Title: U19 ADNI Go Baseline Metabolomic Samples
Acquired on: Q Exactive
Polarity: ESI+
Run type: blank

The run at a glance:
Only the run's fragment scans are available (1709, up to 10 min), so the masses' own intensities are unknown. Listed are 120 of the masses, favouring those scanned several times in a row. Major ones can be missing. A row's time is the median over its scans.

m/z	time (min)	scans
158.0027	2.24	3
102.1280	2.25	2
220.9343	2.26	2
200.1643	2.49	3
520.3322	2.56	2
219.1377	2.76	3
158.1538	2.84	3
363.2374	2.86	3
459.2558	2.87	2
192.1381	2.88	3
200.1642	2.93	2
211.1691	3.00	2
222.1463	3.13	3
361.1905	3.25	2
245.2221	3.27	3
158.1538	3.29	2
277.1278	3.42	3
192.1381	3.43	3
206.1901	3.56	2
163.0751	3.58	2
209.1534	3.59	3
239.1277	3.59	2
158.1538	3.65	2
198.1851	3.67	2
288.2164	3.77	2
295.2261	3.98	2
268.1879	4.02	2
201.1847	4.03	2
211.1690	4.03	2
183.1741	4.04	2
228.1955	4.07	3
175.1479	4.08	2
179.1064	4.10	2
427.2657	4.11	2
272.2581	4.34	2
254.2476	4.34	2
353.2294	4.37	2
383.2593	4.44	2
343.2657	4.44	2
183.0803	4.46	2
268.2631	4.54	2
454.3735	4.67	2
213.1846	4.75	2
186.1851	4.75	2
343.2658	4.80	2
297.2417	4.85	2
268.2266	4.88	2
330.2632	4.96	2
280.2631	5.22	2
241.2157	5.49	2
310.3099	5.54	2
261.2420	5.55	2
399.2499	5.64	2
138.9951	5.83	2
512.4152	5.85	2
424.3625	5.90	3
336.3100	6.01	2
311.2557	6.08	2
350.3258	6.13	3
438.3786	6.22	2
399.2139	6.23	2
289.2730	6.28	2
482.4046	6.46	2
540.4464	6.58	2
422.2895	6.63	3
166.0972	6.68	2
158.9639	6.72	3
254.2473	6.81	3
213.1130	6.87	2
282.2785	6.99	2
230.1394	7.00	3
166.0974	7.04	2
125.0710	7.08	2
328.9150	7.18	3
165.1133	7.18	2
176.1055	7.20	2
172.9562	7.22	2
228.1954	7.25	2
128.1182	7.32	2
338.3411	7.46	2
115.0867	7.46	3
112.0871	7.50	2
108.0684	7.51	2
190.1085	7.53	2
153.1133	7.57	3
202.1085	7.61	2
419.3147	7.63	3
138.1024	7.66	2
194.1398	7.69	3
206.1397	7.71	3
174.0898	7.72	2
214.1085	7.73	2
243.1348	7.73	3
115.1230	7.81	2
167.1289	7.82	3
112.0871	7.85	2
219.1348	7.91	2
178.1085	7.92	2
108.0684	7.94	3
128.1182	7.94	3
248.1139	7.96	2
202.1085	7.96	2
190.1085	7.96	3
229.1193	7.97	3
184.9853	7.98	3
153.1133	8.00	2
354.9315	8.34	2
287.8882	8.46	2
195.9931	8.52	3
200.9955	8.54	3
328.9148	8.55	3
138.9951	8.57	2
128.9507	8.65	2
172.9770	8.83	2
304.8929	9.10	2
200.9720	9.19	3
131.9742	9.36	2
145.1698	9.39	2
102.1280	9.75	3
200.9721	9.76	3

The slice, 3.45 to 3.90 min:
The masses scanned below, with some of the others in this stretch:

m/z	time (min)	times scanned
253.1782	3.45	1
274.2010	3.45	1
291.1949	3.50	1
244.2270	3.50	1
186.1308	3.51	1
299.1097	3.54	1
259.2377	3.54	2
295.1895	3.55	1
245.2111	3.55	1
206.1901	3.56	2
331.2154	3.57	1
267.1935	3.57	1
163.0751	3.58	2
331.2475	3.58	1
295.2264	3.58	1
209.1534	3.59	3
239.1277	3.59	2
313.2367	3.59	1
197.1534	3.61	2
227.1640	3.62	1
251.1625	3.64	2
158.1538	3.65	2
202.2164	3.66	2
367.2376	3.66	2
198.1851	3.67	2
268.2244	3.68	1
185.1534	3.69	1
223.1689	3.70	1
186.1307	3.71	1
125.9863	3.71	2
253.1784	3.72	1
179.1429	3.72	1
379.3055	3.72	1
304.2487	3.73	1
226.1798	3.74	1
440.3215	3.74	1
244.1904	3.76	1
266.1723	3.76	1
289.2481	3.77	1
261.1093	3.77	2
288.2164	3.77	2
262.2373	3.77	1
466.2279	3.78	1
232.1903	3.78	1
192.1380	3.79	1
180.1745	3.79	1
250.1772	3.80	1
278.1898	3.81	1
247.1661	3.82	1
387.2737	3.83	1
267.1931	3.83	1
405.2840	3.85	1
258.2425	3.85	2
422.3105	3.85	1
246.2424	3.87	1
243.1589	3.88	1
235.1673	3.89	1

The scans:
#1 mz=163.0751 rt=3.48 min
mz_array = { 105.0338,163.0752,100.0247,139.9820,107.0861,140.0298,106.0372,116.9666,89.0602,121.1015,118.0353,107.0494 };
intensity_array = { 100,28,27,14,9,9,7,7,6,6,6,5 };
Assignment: C10H11O2+; most likely C10H10O2 as [M+H]+. No structure assigned.
Peaks:
- 163.0752 C10H11O2+ (precursor)
- 107.0861 C8H11+ (loss of C2O2)
- 107.0494 C7H7O+ (loss of C3H4O)
- 105.0338 C7H5O+ (loss of C3H6O)
Ranked candidates:
- 17% Allyl benzoate, C=CCOC(=O)c1ccccc1 as [M+H]+
- 7% Benzoylacetone, CC(=O)CC(=O)c1ccccc1 as [M+H]+
- 7% CC(C)C(=O)c1ccc(O)c(O)c1 as [M+H-H2O]+
- 69% other

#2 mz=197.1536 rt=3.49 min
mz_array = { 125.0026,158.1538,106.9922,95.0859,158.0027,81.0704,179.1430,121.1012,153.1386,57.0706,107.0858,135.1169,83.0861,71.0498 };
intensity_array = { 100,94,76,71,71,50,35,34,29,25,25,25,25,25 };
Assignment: Composition C12H21O2+; not identified further.
Peaks:
- 179.1430 C12H19O+ (loss of H2O)
- 135.1169 C10H15+ (loss of C2H6O2)
- 121.1012 C9H13+ (loss of C3H8O2)
- 107.0858 C8H11+ (loss of C4H10O2)
- 95.0859 C7H11+ (loss of C5H10O2)
- 83.0861 C6H11+ (loss of C6H10O2)
- 81.0704 C6H9+ (loss of C6H12O2)
- 71.0498 C4H7O+ (loss of C8H14O)
- 57.0706 C4H9+ (loss of C8H12O2)

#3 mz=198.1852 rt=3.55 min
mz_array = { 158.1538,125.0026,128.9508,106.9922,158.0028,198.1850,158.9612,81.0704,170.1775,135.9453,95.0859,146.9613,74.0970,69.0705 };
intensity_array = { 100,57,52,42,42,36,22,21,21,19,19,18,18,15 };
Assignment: Composition C12H24NO+; not identified further. A better scan would help confirm this.

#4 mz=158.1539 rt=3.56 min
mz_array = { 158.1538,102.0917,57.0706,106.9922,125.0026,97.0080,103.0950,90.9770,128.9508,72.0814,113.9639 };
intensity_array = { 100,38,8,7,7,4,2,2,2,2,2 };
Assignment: Composition C9H20NO+; not identified further.
Peaks:
- 158.1538 C9H20NO+ (precursor)
- 102.0917 C5H12NO+ (loss of C4H8)
- 72.0814 C4H10N+ (loss of C5H10O)
- 57.0706 C4H9+ (loss of C5H11NO)

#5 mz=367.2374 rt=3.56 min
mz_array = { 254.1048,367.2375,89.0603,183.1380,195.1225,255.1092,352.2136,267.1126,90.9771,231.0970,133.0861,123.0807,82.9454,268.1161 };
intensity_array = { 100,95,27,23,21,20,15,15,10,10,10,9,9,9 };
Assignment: By mass alone: 133.0861 C6H13O3+, 123.0807 C8H11O+, 89.0603 C4H9O2+. No formula scored well. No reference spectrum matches.

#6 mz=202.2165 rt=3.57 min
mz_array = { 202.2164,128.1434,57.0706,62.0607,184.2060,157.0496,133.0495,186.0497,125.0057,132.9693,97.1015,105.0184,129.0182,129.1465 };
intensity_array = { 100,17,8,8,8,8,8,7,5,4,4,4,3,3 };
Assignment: C12H28NO+; most likely C12H27NO as [M+H]+. No structure assigned.
Peaks:
- 202.2164 C12H28NO+ (precursor)
- 184.2060 C12H26N+ (loss of H2O)
- 128.1434 C8H18N+ (loss of C4H10O)
- 97.1015 C7H13+
- 62.0607 C2H8NO+ (loss of C10H20)
- 57.0706 C4H9+ (loss of C8H19NO)

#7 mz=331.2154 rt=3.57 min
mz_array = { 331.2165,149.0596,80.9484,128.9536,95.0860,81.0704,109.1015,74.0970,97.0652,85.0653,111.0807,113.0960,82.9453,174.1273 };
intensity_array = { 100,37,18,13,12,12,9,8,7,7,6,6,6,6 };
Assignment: By mass alone: 113.0960 C7H13O+, 111.0807 C7H11O+, 109.1015 C8H13+, 97.0652 C6H9O+, 95.0860 C7H11+, 85.0653 C5H9O+, 81.0704 C6H9+, 74.0970 C4H12N+. No formula scored well. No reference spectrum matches.

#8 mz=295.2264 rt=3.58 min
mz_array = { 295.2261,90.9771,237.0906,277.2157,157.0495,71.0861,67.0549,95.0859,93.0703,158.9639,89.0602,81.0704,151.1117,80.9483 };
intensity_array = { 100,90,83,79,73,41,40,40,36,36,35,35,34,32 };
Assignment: C18H31O3+; most likely C18H30O3 as [M+H]+. No structure assigned.
Peaks:
- 295.2261 C18H31O3+ (precursor)
- 277.2157 C18H29O2+ (loss of H2O)
- 151.1117 C10H15O+ (loss of C8H16O2)
- 95.0859 C7H11+
- 93.0703 C7H9+
- 81.0704 C6H9+
- 71.0861 C5H11+
- 67.0549 C5H7+

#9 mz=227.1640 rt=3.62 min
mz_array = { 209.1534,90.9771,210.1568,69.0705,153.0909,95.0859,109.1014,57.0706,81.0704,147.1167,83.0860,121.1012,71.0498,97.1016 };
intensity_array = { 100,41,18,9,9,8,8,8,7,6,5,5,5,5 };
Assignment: C13H23O3+; most likely C13H22O3 as [M+H]+. No structure assigned.
Peaks:
- 209.1534 C13H21O2+ (loss of H2O)
- 153.0909 C9H13O2+ (loss of C4H10O)
- 147.1167 C11H15+
- 121.1012 C9H13+ (loss of C4H10O3)
- 109.1014 C8H13+ (loss of C5H10O3)
- 97.1016 C7H13+ (loss of C6H10O3)
- 95.0859 C7H11+ (loss of C6H12O3)
- 83.0860 C6H11+ (loss of C7H12O3)
- 81.0704 C6H9+ (loss of C7H14O3)
- 71.0498 C4H7O+ (loss of C9H16O2)
- 69.0705 C5H9+ (loss of C8H14O3)
- 57.0706 C4H9+ (loss of C9H14O3)

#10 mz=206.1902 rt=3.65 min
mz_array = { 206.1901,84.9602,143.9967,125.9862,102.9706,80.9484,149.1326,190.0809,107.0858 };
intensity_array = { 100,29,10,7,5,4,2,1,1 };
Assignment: Tentative composition C14H24N+. Another ion of the same compound would help confirm this.

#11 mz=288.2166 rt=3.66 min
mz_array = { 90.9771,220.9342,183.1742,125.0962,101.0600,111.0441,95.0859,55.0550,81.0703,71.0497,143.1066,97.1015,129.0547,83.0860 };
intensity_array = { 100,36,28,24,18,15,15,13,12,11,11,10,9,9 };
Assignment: C15H30NO4+; most likely C15H26O4 as [M+NH4]+. No structure assigned.
Peaks:
- 183.1742 C12H23O+ (loss of C3H7NO3)
- 143.1066 C8H15O2+ (loss of C7H15NO2)
- 129.0547 C6H9O3+ (loss of C9H21NO)
- 125.0962 C8H13O+ (loss of C7H17NO3)
- 111.0441 C6H7O2+
- 101.0600 C5H9O2+ (loss of C10H21NO2)
- 97.1015 C7H13+ (loss of C8H17NO4)
- 95.0859 C7H11+ (loss of C8H19NO4)
- 83.0860 C6H11+
- 81.0703 C6H9+
- 71.0497 C4H7O+
- 55.0550 C4H7+

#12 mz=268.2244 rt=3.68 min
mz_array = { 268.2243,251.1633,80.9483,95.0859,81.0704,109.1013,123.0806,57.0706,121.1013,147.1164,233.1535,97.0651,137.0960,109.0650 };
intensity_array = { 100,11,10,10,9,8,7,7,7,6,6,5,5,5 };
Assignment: Tentative composition C14H31NNaO2+. Another ion of the same compound would help confirm this.

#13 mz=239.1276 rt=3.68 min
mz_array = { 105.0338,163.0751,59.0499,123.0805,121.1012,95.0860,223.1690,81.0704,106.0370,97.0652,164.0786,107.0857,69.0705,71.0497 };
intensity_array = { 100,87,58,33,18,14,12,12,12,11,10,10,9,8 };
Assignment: C13H19O4+; most likely C13H18O4 as [M+H]+. No structure assigned. Likely class: Benzene and substituted derivatives.
Peaks:
- 163.0751 C10H11O2+ (loss of C3H8O2)
- 123.0805 C8H11O+ (loss of C5H8O3)
- 121.1012 C9H13+ (loss of C4H6O4)
- 107.0857 C8H11+ (loss of C5H8O4)
- 105.0338 C7H5O+ (loss of C6H14O3)
- 97.0652 C6H9O+ (loss of C7H10O3)
- 95.0860 C7H11+ (loss of C6H8O4)
- 81.0704 C6H9+ (loss of C7H10O4)
- 71.0497 C4H7O+ (loss of C9H12O3)
- 69.0705 C5H9+ (loss of C8H10O4)
- 59.0499 C3H7O+ (loss of C10H12O3)

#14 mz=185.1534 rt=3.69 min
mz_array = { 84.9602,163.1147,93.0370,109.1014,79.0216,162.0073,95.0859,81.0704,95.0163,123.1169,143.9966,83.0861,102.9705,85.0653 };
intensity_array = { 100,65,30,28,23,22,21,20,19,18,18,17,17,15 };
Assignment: C11H21O2+; most likely C11H20O2 as [M+H]+. No structure assigned. Much of the strong signal is not assigned to this ion.

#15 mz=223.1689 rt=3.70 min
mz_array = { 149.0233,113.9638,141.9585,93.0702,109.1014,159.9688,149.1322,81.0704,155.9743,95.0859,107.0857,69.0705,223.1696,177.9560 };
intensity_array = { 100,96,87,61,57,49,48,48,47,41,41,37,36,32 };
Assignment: Composition C14H23O2+; not identified further.
Peaks:
- 223.1696 C14H23O2+ (precursor)
- 149.1322 C11H17+ (loss of C3H6O2)
- 109.1014 C8H13+ (loss of C6H10O2)
- 107.0857 C8H11+ (loss of C6H12O2)
- 95.0859 C7H11+ (loss of C7H12O2)
- 93.0702 C7H9+ (loss of C7H14O2)
- 81.0704 C6H9+ (loss of C8H14O2)
- 69.0705 C5H9+ (loss of C9H14O2)

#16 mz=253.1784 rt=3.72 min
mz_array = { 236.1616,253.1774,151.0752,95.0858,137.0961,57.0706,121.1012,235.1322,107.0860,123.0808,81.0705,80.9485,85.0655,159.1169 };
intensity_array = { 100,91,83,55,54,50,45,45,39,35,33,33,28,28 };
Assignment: Comes out with scan 11, and the two masses fit one molecule, C15H26O4, as [M+NH4]+ there and [M+H-H2O]+ here. From this scan alone: By mass alone: 137.0961 C9H13O+, 123.0808 C8H11O+, 121.1012 C9H13+, 107.0860 C8H11+, 95.0858 C7H11+. No formula scored well. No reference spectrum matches.

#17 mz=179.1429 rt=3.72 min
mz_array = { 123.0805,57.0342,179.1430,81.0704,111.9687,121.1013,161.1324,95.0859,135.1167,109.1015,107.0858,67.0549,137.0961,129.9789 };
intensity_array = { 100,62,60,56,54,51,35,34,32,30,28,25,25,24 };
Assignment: C12H19O+; most likely C12H18O as [M+H]+. No structure assigned.
Peaks:
- 179.1430 C12H19O+ (precursor)
- 161.1324 C12H17+ (loss of H2O)
- 137.0961 C9H13O+ (loss of C3H6)
- 135.1167 C10H15+ (loss of C2H4O)
- 123.0805 C8H11O+ (loss of C4H8)
- 121.1013 C9H13+ (loss of C3H6O)
- 109.1015 C8H13+ (loss of C4H6O)
- 107.0858 C8H11+ (loss of C4H8O)
- 95.0859 C7H11+ (loss of C5H8O)
- 81.0704 C6H9+ (loss of C6H10O)
- 67.0549 C5H7+ (loss of C7H12O)
- 57.0342 C3H5O+ (loss of C9H14)

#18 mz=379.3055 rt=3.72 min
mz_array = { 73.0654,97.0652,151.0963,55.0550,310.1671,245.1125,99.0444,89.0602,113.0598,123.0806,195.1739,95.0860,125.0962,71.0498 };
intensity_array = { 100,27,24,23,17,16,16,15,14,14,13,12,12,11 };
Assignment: By mass alone: 125.0962 C8H13O+, 123.0806 C8H11O+, 113.0598 C6H9O2+, 99.0444 C5H7O2+, 97.0652 C6H9O+, 95.0860 C7H11+, 89.0602 C4H9O2+, 73.0654 C4H9O+. Candidate ion formulas, none certain: C20H43O6+ 0.37. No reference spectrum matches.

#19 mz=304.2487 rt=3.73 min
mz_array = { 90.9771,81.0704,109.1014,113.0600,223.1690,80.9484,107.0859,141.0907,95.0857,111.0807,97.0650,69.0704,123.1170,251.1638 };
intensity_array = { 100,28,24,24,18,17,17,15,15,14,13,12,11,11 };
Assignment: By mass alone: 97.0650 C6H9O+, 95.0857 C7H11+, 81.0704 C6H9+, 69.0704 C5H9+. No formula scored well. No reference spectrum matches.

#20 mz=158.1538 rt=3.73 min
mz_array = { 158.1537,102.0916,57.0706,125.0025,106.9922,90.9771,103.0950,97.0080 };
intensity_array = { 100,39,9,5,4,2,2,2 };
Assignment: Composition C9H20NO+; not identified further.
Peaks:
- 158.1537 C9H20NO+ (precursor)
- 102.0916 C5H12NO+ (loss of C4H8)
- 57.0706 C4H9+ (loss of C5H11NO)

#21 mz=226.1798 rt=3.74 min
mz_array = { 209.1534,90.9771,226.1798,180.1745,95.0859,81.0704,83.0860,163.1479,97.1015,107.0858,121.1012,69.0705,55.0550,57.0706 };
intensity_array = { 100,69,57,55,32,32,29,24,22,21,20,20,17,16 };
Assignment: Tentative composition C13H24NO2+.
Peaks:
- 226.1798 C13H24NO2+ (precursor)
- 209.1534 C13H21O2+ (loss of NH3)
- 180.1745 C12H22N+ (loss of CH2O2)
- 163.1479 C12H19+ (loss of CH5NO2)
- 121.1012 C9H13+ (loss of C4H11NO2)
- 107.0858 C8H11+ (loss of C5H13NO2)
- 97.1015 C7H13+ (loss of C6H11NO2)
- 95.0859 C7H11+ (loss of C6H13NO2)
- 83.0860 C6H11+ (loss of C7H13NO2)
- 81.0704 C6H9+ (loss of C7H15NO2)
- 69.0705 C5H9+ (loss of C8H15NO2)
- 57.0706 C4H9+ (loss of C9H15NO2)
- 55.0550 C4H7+ (loss of C9H17NO2)

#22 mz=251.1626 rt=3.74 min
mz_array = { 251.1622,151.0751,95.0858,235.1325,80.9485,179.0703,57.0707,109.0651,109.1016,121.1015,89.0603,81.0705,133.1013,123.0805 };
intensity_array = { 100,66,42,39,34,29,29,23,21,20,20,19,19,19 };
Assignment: By mass alone: 133.1013 C10H13+, 123.0805 C8H11O+, 121.1015 C9H13+, 109.1016 C8H13+, 109.0651 C7H9O+, 95.0858 C7H11+, 89.0603 C4H9O2+. No formula scored well. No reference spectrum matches.

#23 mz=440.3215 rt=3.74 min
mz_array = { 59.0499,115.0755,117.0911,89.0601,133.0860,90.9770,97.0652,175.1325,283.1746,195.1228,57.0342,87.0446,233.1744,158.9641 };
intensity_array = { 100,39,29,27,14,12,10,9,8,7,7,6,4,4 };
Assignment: C21H46NO8+; most likely C21H42O8 as [M+NH4]+. No structure assigned. Likely class: Organooxygen compounds. A better scan would help confirm this.
Peaks:
- 233.1744 C12H25O4+
- 195.1228 C8H19O5+
- 175.1325 C9H19O3+
- 133.0860 C6H13O3+
- 117.0911 C6H13O2+
- 115.0755 C6H11O2+
- 97.0652 C6H9O+
- 89.0601 C4H9O2+
- 87.0446 C4H7O2+
- 59.0499 C3H7O+
- 57.0342 C3H5O+
Ranked candidates for C21H42O8 [M+NH4]+:
- 9% CC(O)COC(C)COC(C)COC(C)COC(C)COC(C)COCC1CO1 (in silico)
- 3% CC(=O)COC(C)COC(C)COC(C)COC(C)COC(C)COC(C)CO (in silico)
- 88% other

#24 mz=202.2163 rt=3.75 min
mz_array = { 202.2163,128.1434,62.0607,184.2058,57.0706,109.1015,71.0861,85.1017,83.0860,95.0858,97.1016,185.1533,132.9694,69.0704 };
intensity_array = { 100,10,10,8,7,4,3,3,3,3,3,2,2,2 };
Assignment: C12H28NO+; most likely C12H27NO as [M+H]+. No structure assigned.
Peaks:
- 202.2163 C12H28NO+ (precursor)
- 184.2058 C12H26N+ (loss of H2O)
- 128.1434 C8H18N+ (loss of C4H10O)
- 109.1015 C8H13+
- 97.1016 C7H13+
- 95.0858 C7H11+
- 85.1017 C6H13+ (loss of C6H15NO)
- 83.0860 C6H11+
- 71.0861 C5H11+ (loss of C7H17NO)
- 69.0704 C5H9+
- 62.0607 C2H8NO+ (loss of C10H20)
- 57.0706 C4H9+ (loss of C8H19NO)

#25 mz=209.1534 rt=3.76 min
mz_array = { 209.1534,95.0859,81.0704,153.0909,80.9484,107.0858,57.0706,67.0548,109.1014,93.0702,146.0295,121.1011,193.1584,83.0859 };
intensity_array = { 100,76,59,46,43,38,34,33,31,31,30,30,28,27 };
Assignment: Appears at about the same time as scan 9, and together they fit one molecule, C13H22O3, as [M+H]+ there and [M+H-H2O]+ here. The ion is then C13H21O2+.
Peaks:
- 209.1534 C13H21O2+ (precursor)
- 153.0909 C9H13O2+ (loss of C4H8)
- 121.1011 C9H13+ (loss of C4H8O2)
- 109.1014 C8H13+ (loss of C5H8O2)
- 107.0858 C8H11+ (loss of C5H10O2)
- 95.0859 C7H11+ (loss of C6H10O2)
- 93.0702 C7H9+ (loss of C6H12O2)
- 83.0859 C6H11+ (loss of C7H10O2)
- 81.0704 C6H9+ (loss of C7H12O2)
- 67.0548 C5H7+ (loss of C8H14O2)
- 57.0706 C4H9+ (loss of C9H12O2)

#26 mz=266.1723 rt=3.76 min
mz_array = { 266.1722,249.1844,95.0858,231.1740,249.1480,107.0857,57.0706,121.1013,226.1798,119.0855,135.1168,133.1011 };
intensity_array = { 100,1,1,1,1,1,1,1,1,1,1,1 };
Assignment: Composition C13H25NNaO3+; not identified further. Another ion of the same compound would help confirm this.
Peaks:
- 266.1722 C13H25NNaO3+ (precursor)
- 226.1798 C13H24NO2+ (loss of HNaO)
- 135.1168 C10H15+
- 133.1011 C10H13+
- 121.1013 C9H13+
- 119.0855 C9H11+
- 107.0857 C8H11+
- 95.0858 C7H11+ (loss of C6H14NNaO3)
- 57.0706 C4H9+

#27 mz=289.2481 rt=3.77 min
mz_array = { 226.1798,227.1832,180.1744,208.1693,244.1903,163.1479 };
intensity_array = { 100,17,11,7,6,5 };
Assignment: Tentative composition C15H33N2O3+.
Peaks:
- 244.1903 C13H26NO3+ (loss of C2H7N)
- 226.1798 C13H24NO2+
- 208.1693 C13H22NO+
- 180.1744 C12H22N+
- 163.1479 C12H19+

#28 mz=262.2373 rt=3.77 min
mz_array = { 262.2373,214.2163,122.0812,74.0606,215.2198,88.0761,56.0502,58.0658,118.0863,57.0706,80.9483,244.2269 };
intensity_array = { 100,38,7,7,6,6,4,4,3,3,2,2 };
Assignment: Tentatively N,N-bis(2-hydroxyethyl)decan-1-amine oxide, CCCCCCCCCC[N+]([O-])(CCO)CCO or a related isomer (C14H31NO3, [M+H]+).
Peaks:
- 262.2373 C14H32NO3+ (precursor)
- 244.2269 C14H30NO2+ (loss of H2O)
- 214.2163 C13H28NO+ (loss of CH4O2)
- 122.0812 C4H12NO3+ (loss of C10H20)
- 118.0863 C5H12NO2+ (loss of C9H20O)
- 88.0761 C4H10NO+ (loss of C10H22O2)
- 74.0606 C3H8NO+ (loss of C11H24O2)
- 58.0658 C3H8N+
- 57.0706 C4H9+
- 56.0502 C3H6N+

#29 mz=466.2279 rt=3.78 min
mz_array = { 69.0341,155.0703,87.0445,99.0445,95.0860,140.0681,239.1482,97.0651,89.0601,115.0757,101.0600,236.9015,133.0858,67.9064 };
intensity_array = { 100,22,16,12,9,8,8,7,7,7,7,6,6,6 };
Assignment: Tentatively CC(O)CC(=O)OC(C)CC(=O)OC(C)CC(=O)OC(C)CC(=O)OC(C)CC(=O)O (C20H32O11, [M+NH4]+). Likely class: Carboxylic acids and derivatives. A better scan would help confirm this.
Peaks:
- 155.0703 C8H11O3+
- 133.0858 C6H13O3+
- 115.0757 C6H11O2+
- 101.0600 C5H9O2+
- 99.0445 C5H7O2+
- 97.0651 C6H9O+
- 95.0860 C7H11+
- 89.0601 C4H9O2+
- 87.0445 C4H7O2+
- 69.0341 C4H5O+
Ranked candidates for C20H32O11 [M+NH4]+:
- 60% CC(O)CC(=O)OC(C)CC(=O)OC(C)CC(=O)OC(C)CC(=O)OC(C)CC(=O)O
- 40% other

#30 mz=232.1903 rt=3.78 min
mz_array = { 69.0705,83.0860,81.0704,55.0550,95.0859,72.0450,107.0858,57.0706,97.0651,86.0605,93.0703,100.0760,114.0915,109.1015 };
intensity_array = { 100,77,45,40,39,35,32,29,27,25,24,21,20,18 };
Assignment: C12H26NO3+; most likely C12H25NO3 as [M+H]+. No structure assigned.
Peaks:
- 114.0915 C6H12NO+ (loss of C6H14O2)
- 109.1015 C8H13+
- 107.0858 C8H11+
- 100.0760 C5H10NO+ (loss of C7H16O2)
- 97.0651 C6H9O+
- 95.0859 C7H11+
- 93.0703 C7H9+
- 86.0605 C4H8NO+ (loss of C8H18O2)
- 83.0860 C6H11+ (loss of C6H15NO3)
- 81.0704 C6H9+
- 72.0450 C3H6NO+ (loss of C9H20O2)
- 69.0705 C5H9+ (loss of C7H17NO3)
- 57.0706 C4H9+ (loss of C8H17NO3)
- 55.0550 C4H7+ (loss of C8H19NO3)

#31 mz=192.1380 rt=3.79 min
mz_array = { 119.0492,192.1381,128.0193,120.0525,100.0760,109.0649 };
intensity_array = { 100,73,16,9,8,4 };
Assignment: Composition C12H18NO+; not identified further. Likely class: Benzene and substituted derivatives.
Peaks:
- 192.1381 C12H18NO+ (precursor)
- 119.0492 C8H7O+ (loss of C4H11N)
- 109.0649 C7H9O+ (loss of C5H9N)
- 100.0760 C5H10NO+ (loss of C7H8)

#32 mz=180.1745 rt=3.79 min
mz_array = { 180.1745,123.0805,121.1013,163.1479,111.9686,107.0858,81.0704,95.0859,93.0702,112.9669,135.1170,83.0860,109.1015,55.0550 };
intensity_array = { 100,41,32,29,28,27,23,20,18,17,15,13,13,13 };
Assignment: Composition C12H22N+; not identified further.
Peaks:
- 180.1745 C12H22N+ (precursor)
- 163.1479 C12H19+ (loss of NH3)
- 135.1170 C10H15+ (loss of C2H7N)
- 121.1013 C9H13+ (loss of C3H9N)
- 109.1015 C8H13+ (loss of C4H9N)
- 107.0858 C8H11+ (loss of C4H11N)
- 95.0859 C7H11+ (loss of C5H11N)
- 93.0702 C7H9+ (loss of C5H13N)
- 83.0860 C6H11+ (loss of C6H11N)
- 81.0704 C6H9+ (loss of C6H13N)
- 55.0550 C4H7+ (loss of C8H15N)

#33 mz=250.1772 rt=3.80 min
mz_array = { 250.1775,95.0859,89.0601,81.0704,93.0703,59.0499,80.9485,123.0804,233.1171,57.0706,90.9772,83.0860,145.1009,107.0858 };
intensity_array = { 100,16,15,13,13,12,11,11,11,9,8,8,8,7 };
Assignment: Tentatively 13-aminotridec-8-enoic acid, NCCCCC=CCCCCCCC(=O)O or a related isomer (C13H25NO2, [M+Na]+). Likely class: Fatty Acyls. Another ion of the same compound would help confirm this.
Peaks:
- 250.1775 C13H25NNaO2+ (precursor)
- 145.1009 C11H13+
- 123.0804 C8H11O+
- 107.0858 C8H11+
- 95.0859 C7H11+ (loss of C6H14NNaO2)
- 93.0703 C7H9+
- 83.0860 C6H11+ (loss of C7H14NNaO2)
- 81.0704 C6H9+ (loss of C7H16NNaO2)
- 59.0499 C3H7O+ (loss of C10H18NNaO)
- 57.0706 C4H9+ (loss of C9H16NNaO2)

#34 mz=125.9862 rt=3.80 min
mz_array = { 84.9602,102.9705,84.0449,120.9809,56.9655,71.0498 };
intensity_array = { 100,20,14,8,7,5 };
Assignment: Likely calcium adduct ion: CaC3H4NO2+.

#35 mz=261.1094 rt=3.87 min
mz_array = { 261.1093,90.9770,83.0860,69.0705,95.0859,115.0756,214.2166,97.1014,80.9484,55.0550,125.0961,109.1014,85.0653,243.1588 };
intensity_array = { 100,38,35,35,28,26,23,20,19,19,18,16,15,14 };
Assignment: Tentative composition C13H18NaO4+. Another ion of the same compound would help confirm this.
Peaks:
- 261.1093 C13H18NaO4+ (precursor)
- 125.0961 C8H13O+ (loss of C5H5NaO3)
- 115.0756 C6H11O2+ (loss of C7H7NaO2)
- 109.1014 C8H13+ (loss of C5H5NaO4)
- 97.1014 C7H13+ (loss of C6H5NaO4)
- 95.0859 C7H11+ (loss of C6H7NaO4)
- 85.0653 C5H9O+ (loss of C8H9NaO3)
- 83.0860 C6H11+ (loss of C7H7NaO4)
- 69.0705 C5H9+ (loss of C8H9NaO4)
- 55.0550 C4H7+

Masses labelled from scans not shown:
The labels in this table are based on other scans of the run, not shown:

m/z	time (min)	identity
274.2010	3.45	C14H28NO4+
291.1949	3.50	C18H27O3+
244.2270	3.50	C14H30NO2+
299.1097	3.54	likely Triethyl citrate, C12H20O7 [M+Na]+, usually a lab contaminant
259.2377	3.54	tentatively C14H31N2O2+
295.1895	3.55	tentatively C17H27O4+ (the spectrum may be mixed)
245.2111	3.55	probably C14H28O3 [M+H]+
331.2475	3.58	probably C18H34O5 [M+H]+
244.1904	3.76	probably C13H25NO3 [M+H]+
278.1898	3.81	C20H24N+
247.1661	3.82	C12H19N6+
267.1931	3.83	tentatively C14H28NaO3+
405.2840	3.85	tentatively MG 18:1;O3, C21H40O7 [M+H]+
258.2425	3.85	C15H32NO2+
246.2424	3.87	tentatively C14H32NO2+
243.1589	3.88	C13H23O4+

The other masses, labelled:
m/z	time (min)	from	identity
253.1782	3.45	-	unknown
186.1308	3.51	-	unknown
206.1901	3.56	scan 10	tentatively C14H24N+
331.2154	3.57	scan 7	unknown
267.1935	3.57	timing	probably [M+Na]+ of the molecule that gives 245.2111 (C14H28O3)
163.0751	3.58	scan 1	probably C10H10O2 [M+H]+
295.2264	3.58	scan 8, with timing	probably [M+H-2H2O]+ of the molecule that gives 331.2475 (C18H34O5)
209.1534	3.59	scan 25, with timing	probably [M+H-H2O]+ of the molecule that gives 227.1640 (C13H22O3)
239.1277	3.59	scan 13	probably C13H18O4 [M+H]+
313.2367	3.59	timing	probably [M+H-H2O]+ of the molecule that gives 331.2475 (C18H34O5)
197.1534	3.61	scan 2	C12H21O2+
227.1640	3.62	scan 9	probably C13H22O3 [M+H]+
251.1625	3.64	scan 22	unknown
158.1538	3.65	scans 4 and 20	C9H20NO+
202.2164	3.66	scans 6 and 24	probably C12H27NO [M+H]+
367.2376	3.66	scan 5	unknown
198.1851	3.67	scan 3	probably C12H24NO+
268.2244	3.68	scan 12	tentatively C14H31NNaO2+
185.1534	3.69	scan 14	probably C11H20O2 [M+H]+ (the spectrum may be mixed)
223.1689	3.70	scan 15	C14H23O2+
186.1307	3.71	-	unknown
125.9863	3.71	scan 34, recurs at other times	probably a calcium adduct ion (perhaps background, or a peak's tail)
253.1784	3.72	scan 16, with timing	probably [M+H-H2O]+ of the molecule that gives 288.2164 (C15H26O4)
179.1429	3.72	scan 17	probably C12H18O [M+H]+
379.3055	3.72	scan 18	unknown
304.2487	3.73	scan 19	unknown
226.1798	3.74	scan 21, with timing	probably [M+H-H2O]+ of the molecule that gives 244.1904 (C13H25NO3)
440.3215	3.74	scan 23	probably C21H42O8 [M+NH4]+
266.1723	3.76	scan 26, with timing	probably [M+Na]+ of the molecule that gives 244.1904 (C13H25NO3)
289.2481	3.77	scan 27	tentatively C15H33N2O3+
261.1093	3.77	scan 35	tentatively C13H18NaO4+
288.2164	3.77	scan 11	probably C15H26O4 [M+NH4]+
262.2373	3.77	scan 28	tentatively N,N-bis(2-hydroxyethyl)decan-1-amine oxide or an isomer, C14H31NO3 [M+H]+, usually a lab contaminant
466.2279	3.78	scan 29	tentatively CC(O)CC(=O)OC(C)CC(=O)OC(C)CC(=O)OC(C)CC(=O)OC(C)CC(=O)O, C20H32O11 [M+NH4]+
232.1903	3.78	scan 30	probably C12H25NO3 [M+H]+
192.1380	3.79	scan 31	C12H18NO+
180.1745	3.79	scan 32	C12H22N+
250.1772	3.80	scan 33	tentatively 13-aminotridec-8-enoic acid or an isomer, C13H25NO2 [M+Na]+
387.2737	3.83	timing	probably [M+H-H2O]+ of the molecule that gives 405.2840 (tentatively MG 18:1;O3)
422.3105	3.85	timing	probably [M+NH4]+ of the molecule that gives 405.2840 (tentatively MG 18:1;O3)
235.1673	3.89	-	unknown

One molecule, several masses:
- At 3.55 min, 2 masses probably come from one molecule, C14H28O3: 245.2111 [M+H]+ and 267.1935 [M+Na]+.
- At 3.58 min, 3 masses probably come from one molecule, C18H34O5: 331.2475 [M+H]+, 313.2367 [M+H-H2O]+ and 295.2264 [M+H-2H2O]+.
- At 3.62 min, 2 masses probably come from one molecule, C13H22O3: 227.1640 [M+H]+ and 209.1534 [M+H-H2O]+.
- At 3.76 min, 3 masses probably come from one molecule, C13H25NO3: 244.1904 [M+H]+, 266.1723 [M+Na]+ and 226.1798 [M+H-H2O]+.
- At 3.77 min, 2 masses probably come from one molecule, C15H26O4: 288.2164 [M+NH4]+ and 253.1784 [M+H-H2O]+.
- At 3.85 min, 3 masses probably come from one molecule, tentatively MG 18:1;O3 (C21H40O7): 405.2840 [M+H]+, 422.3105 [M+NH4]+ and 387.2737 [M+H-H2O]+.